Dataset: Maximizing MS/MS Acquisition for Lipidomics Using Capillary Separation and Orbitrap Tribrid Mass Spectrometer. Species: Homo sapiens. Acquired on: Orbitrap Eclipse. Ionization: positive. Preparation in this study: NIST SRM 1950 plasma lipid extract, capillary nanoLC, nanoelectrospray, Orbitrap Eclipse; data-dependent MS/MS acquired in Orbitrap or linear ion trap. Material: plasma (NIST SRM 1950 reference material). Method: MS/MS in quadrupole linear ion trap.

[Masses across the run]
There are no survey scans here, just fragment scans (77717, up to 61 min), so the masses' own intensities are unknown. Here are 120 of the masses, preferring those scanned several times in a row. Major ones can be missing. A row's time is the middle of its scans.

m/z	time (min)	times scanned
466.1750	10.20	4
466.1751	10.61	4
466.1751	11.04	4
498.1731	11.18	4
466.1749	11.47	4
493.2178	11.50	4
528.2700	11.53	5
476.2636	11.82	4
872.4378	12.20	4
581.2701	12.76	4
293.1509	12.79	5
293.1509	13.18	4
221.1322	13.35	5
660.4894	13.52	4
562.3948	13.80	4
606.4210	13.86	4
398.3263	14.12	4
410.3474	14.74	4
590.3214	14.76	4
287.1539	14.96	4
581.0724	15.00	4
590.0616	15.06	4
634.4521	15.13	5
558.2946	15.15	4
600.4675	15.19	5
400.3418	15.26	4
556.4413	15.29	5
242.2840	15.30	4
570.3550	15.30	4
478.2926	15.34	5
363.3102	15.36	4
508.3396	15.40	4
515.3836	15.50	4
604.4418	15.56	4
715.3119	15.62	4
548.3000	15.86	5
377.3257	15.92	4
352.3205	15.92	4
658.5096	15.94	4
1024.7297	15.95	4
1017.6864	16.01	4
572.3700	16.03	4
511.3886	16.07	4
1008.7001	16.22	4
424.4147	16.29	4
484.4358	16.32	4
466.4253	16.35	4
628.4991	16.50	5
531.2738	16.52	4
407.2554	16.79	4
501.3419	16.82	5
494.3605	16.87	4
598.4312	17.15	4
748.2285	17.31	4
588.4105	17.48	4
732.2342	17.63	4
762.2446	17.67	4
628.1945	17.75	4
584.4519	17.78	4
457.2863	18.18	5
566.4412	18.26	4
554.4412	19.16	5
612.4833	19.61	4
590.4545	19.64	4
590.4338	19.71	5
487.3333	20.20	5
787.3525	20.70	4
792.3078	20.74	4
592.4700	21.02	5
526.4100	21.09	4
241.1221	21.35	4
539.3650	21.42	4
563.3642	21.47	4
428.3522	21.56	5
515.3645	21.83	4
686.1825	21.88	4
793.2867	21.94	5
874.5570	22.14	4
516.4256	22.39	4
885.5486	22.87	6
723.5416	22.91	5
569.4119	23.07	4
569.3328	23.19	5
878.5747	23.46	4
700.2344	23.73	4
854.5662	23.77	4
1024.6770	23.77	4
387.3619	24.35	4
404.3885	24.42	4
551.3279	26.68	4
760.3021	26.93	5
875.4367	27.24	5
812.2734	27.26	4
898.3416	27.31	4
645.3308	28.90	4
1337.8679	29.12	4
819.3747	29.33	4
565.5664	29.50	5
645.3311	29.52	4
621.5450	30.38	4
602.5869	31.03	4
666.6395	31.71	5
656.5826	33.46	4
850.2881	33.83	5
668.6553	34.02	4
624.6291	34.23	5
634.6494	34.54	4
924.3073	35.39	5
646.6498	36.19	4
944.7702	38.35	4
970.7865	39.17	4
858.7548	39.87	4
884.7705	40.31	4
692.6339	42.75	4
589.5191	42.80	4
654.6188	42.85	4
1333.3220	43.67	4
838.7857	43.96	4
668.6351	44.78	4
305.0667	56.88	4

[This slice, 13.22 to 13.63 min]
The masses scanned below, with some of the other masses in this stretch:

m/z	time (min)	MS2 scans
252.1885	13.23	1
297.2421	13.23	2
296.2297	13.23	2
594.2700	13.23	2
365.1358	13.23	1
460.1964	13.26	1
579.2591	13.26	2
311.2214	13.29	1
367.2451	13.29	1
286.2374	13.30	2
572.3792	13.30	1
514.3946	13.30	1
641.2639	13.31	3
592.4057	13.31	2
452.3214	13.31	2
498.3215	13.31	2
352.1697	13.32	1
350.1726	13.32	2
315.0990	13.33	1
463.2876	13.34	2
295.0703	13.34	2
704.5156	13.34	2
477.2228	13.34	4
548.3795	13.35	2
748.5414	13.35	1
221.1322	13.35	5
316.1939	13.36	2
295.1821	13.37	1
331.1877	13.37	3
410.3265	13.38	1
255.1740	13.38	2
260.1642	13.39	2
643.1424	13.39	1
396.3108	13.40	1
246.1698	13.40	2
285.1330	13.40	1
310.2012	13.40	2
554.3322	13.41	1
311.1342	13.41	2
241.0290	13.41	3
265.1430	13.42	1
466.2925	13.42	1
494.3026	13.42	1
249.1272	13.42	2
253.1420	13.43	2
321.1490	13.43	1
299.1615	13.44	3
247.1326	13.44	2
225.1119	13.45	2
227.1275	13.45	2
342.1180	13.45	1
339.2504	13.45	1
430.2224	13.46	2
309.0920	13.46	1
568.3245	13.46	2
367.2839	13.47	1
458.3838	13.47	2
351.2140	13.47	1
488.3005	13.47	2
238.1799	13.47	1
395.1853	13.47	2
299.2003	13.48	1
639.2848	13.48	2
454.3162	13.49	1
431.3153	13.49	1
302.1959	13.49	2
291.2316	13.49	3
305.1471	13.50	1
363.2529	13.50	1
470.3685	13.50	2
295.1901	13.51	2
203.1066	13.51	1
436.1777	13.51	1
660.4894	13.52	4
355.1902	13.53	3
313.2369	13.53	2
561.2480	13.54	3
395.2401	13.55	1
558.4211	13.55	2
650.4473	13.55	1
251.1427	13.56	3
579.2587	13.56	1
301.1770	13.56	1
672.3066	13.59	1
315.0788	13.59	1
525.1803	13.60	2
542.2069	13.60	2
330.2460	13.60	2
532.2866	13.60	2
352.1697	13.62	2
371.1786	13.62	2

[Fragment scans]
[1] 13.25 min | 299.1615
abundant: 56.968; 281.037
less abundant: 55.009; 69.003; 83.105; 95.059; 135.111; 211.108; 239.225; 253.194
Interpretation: Not annotated.

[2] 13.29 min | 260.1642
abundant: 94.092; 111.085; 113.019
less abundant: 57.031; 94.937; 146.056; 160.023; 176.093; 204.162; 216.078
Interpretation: Best ion formula, uncertain: C16H22NO2+. Some main peaks are unassigned, so the spectrum may be mixed.

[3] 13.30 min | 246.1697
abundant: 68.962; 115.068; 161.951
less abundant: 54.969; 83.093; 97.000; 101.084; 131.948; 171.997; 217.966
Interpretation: Best ion formula, uncertain: C12H24NO4+. A better scan would help confirm this. Some main peaks are unassigned, so the spectrum may be mixed.

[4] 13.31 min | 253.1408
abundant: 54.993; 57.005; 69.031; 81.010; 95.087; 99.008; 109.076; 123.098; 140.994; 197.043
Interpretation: Unassigned.

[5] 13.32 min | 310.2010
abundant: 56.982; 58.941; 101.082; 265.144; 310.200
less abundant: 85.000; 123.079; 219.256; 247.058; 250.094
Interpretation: Best ion formula, uncertain: C17H28NO4+. A better scan would help confirm this.

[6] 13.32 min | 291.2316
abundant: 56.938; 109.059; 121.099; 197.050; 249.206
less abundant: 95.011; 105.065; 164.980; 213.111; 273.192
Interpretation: No confident match or formula.

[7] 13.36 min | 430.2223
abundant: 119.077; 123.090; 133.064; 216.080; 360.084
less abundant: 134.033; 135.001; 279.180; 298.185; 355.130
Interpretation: Best ion formula, uncertain: C24H32NO6+. Some main peaks are unassigned, so the spectrum may be mixed.

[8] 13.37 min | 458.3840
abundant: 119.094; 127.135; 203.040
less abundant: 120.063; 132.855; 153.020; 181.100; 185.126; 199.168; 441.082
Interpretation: Best ion formula, uncertain: C26H52NO5+.
Peaks:
- 181.100: C14H13+
- 199.168: C12H23O2+

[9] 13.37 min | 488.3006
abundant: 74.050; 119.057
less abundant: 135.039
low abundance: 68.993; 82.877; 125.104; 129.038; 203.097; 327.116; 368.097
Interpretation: Best ion formula, uncertain: C28H42NO6+.

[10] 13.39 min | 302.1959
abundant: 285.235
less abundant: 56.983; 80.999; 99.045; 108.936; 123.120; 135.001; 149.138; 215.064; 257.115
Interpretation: Best ion formula, uncertain: C15H28NO5+. Some main peaks are unassigned, so the spectrum may be mixed.

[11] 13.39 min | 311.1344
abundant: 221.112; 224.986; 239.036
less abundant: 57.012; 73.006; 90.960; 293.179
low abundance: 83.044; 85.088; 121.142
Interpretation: Reads as siloxane background ion. A better scan would help confirm this.

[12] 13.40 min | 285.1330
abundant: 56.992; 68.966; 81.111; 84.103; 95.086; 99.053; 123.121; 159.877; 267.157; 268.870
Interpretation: Not annotated.

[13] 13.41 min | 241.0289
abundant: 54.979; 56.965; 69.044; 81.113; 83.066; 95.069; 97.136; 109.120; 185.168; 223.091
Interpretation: No annotation.

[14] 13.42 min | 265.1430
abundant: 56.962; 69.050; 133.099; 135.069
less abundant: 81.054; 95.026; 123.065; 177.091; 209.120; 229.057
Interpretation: Best ion formula, uncertain: C15H21O4+. A better scan would help confirm this.

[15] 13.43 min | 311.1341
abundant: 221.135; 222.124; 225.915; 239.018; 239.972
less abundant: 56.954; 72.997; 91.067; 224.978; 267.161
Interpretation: Reads as siloxane background ion. A better scan would help confirm this.

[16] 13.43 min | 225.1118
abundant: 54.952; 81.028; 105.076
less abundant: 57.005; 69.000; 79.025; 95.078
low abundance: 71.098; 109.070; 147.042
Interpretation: Composition C12H17O4+; not identified further. A better scan would help confirm this. Some main peaks are unassigned, so the spectrum may be mixed.

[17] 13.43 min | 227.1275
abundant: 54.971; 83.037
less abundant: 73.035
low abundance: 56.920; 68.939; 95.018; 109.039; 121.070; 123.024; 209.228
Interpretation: Composition C12H19O4+; not identified further. A better scan would help confirm this. Some main peaks are unassigned, so the spectrum may be mixed.

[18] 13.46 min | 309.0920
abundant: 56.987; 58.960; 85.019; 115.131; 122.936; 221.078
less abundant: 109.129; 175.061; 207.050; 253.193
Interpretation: Unassigned.

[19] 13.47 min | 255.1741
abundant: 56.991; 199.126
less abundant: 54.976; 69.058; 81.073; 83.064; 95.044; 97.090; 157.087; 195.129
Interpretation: Unknown.

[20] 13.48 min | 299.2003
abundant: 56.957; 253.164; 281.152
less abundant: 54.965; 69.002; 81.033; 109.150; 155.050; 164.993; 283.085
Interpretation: Unassigned.

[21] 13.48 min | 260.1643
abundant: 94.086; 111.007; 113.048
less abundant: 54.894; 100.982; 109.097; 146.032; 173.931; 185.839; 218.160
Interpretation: Best ion formula, uncertain: C16H22NO2+. A better scan would help confirm this.

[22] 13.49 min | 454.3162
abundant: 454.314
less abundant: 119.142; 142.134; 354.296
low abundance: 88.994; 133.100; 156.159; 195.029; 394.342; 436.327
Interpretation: Best ion formula, uncertain: C25H44NO6+. A better scan would help confirm this.

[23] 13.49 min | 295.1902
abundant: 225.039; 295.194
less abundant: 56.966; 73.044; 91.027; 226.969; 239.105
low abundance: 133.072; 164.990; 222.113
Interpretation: Reads as siloxane background ion. A better scan would help confirm this.

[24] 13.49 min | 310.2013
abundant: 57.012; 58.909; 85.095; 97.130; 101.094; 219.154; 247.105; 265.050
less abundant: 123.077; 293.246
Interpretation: Best ion formula, uncertain: C17H28NO4+. Some main peaks are unassigned, so the spectrum may be mixed.

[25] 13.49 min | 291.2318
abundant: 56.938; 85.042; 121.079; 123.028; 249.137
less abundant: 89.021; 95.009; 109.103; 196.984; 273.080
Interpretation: Best ion formula, uncertain: C19H31O2+. Some main peaks are unassigned, so the spectrum may be mixed.

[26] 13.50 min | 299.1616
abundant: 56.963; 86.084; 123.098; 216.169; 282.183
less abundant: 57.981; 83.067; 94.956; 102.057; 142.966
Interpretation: Best ion formula, uncertain: C17H24NaO3+. This ion alone may not settle the call. Some main peaks are unassigned, so the spectrum may be mixed.

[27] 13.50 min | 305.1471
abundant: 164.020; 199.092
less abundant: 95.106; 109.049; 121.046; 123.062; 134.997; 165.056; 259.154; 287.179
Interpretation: Best ion formula, uncertain: C14H22N2NaO4+. This ion alone may not settle the call.

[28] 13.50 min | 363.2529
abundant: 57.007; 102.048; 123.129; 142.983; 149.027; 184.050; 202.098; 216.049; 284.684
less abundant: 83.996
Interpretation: Best ion formula, uncertain: C22H35O4+. Some main peaks are unassigned, so the spectrum may be mixed.

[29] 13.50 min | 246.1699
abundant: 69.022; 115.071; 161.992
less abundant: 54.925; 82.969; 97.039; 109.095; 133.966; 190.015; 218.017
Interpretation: Best ion formula, uncertain: C12H24NO4+. Some main peaks are unassigned, so the spectrum may be mixed.

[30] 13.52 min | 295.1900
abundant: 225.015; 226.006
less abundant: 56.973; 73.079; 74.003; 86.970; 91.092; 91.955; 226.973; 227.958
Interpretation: Best ion formula, uncertain: C17H27O4+. This ion alone may not settle the call. Some main peaks are unassigned, so the spectrum may be mixed.

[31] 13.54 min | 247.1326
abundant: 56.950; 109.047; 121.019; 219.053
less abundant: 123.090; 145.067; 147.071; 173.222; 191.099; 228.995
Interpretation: No annotation.

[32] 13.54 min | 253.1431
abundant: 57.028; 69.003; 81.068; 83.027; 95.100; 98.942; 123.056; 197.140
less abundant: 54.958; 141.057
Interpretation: No annotation.

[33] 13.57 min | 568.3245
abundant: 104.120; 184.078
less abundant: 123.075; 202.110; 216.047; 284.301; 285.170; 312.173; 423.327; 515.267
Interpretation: Best ion formula, uncertain: C26H51NO10P+.

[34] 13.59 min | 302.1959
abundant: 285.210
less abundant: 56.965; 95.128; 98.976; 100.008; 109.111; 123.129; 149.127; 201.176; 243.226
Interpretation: Not annotated.

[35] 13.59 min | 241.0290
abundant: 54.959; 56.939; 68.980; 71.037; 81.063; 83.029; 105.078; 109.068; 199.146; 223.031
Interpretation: Not annotated.

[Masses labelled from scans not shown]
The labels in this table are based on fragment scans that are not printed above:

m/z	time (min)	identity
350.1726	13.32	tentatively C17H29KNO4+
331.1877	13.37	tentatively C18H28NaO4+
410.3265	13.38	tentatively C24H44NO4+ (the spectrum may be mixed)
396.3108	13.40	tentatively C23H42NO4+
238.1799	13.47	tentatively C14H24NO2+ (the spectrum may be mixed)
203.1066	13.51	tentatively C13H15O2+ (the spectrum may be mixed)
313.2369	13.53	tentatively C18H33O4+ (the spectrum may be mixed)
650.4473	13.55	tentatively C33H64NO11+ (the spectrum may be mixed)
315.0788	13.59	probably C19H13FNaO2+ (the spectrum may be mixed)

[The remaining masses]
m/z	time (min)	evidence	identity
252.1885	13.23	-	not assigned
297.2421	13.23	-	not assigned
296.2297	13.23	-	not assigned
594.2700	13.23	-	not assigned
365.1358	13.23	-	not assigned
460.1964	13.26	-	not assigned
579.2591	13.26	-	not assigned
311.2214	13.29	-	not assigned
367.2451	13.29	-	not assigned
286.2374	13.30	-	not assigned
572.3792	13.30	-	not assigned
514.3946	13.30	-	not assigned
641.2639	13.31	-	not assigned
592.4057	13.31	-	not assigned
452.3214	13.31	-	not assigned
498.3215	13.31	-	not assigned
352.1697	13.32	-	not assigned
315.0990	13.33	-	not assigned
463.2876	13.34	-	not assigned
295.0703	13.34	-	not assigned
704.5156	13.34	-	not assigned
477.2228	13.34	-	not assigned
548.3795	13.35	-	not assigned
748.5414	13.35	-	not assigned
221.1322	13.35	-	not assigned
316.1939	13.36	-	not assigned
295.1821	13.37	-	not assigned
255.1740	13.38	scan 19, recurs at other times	not assigned (perhaps background, or a peak's tail)
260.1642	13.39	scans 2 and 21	tentatively C16H22NO2+ (the spectrum may be mixed)
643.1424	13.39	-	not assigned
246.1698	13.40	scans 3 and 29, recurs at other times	tentatively C12H24NO4+ (the spectrum may be mixed) (perhaps background, or a peak's tail)
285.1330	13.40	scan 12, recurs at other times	not assigned (perhaps background, or a peak's tail)
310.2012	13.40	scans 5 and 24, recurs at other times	tentatively C17H28NO4+ (perhaps background, or a peak's tail)
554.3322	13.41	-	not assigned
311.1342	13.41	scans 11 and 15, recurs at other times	probably a siloxane background ion (perhaps background, or a peak's tail)
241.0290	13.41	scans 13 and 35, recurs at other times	not assigned (perhaps background, or a peak's tail)
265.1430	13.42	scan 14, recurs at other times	tentatively C15H21O4+ (perhaps background, or a peak's tail)
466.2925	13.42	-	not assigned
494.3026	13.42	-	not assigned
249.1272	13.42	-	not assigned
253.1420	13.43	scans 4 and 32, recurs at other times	not assigned (perhaps background, or a peak's tail)
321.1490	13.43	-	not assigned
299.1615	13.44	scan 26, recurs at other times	tentatively C17H24NaO3+ (the spectrum may be mixed) (perhaps background, or a peak's tail)
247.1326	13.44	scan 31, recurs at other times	not assigned (perhaps background, or a peak's tail)
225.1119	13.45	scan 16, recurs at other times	probably C12H17O4+ (the spectrum may be mixed) (perhaps background, or a peak's tail)
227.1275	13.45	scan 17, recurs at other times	probably C12H19O4+ (the spectrum may be mixed) (perhaps background, or a peak's tail)
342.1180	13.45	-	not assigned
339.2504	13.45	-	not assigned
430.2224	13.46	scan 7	tentatively C24H32NO6+ (the spectrum may be mixed)
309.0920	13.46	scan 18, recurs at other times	not assigned (perhaps background, or a peak's tail)
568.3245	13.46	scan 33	tentatively C26H51NO10P+
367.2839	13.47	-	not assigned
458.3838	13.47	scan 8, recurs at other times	tentatively C26H52NO5+ (perhaps background, or a peak's tail)
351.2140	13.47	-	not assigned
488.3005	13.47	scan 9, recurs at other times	tentatively C28H42NO6+ (perhaps background, or a peak's tail)
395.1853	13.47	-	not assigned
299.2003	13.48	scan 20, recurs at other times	not assigned (perhaps background, or a peak's tail)
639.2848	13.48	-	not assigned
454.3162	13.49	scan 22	tentatively C25H44NO6+
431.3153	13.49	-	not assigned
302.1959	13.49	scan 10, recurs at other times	tentatively C15H28NO5+ (the spectrum may be mixed) (perhaps background, or a peak's tail)
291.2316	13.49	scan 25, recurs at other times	tentatively C19H31O2+ (the spectrum may be mixed) (perhaps background, or a peak's tail)
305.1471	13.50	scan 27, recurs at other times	tentatively C14H22N2NaO4+ (perhaps background, or a peak's tail)
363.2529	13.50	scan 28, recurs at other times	tentatively C22H35O4+ (the spectrum may be mixed) (perhaps background, or a peak's tail)
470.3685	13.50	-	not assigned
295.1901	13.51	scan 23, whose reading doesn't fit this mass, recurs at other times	not assigned (perhaps background, or a peak's tail)
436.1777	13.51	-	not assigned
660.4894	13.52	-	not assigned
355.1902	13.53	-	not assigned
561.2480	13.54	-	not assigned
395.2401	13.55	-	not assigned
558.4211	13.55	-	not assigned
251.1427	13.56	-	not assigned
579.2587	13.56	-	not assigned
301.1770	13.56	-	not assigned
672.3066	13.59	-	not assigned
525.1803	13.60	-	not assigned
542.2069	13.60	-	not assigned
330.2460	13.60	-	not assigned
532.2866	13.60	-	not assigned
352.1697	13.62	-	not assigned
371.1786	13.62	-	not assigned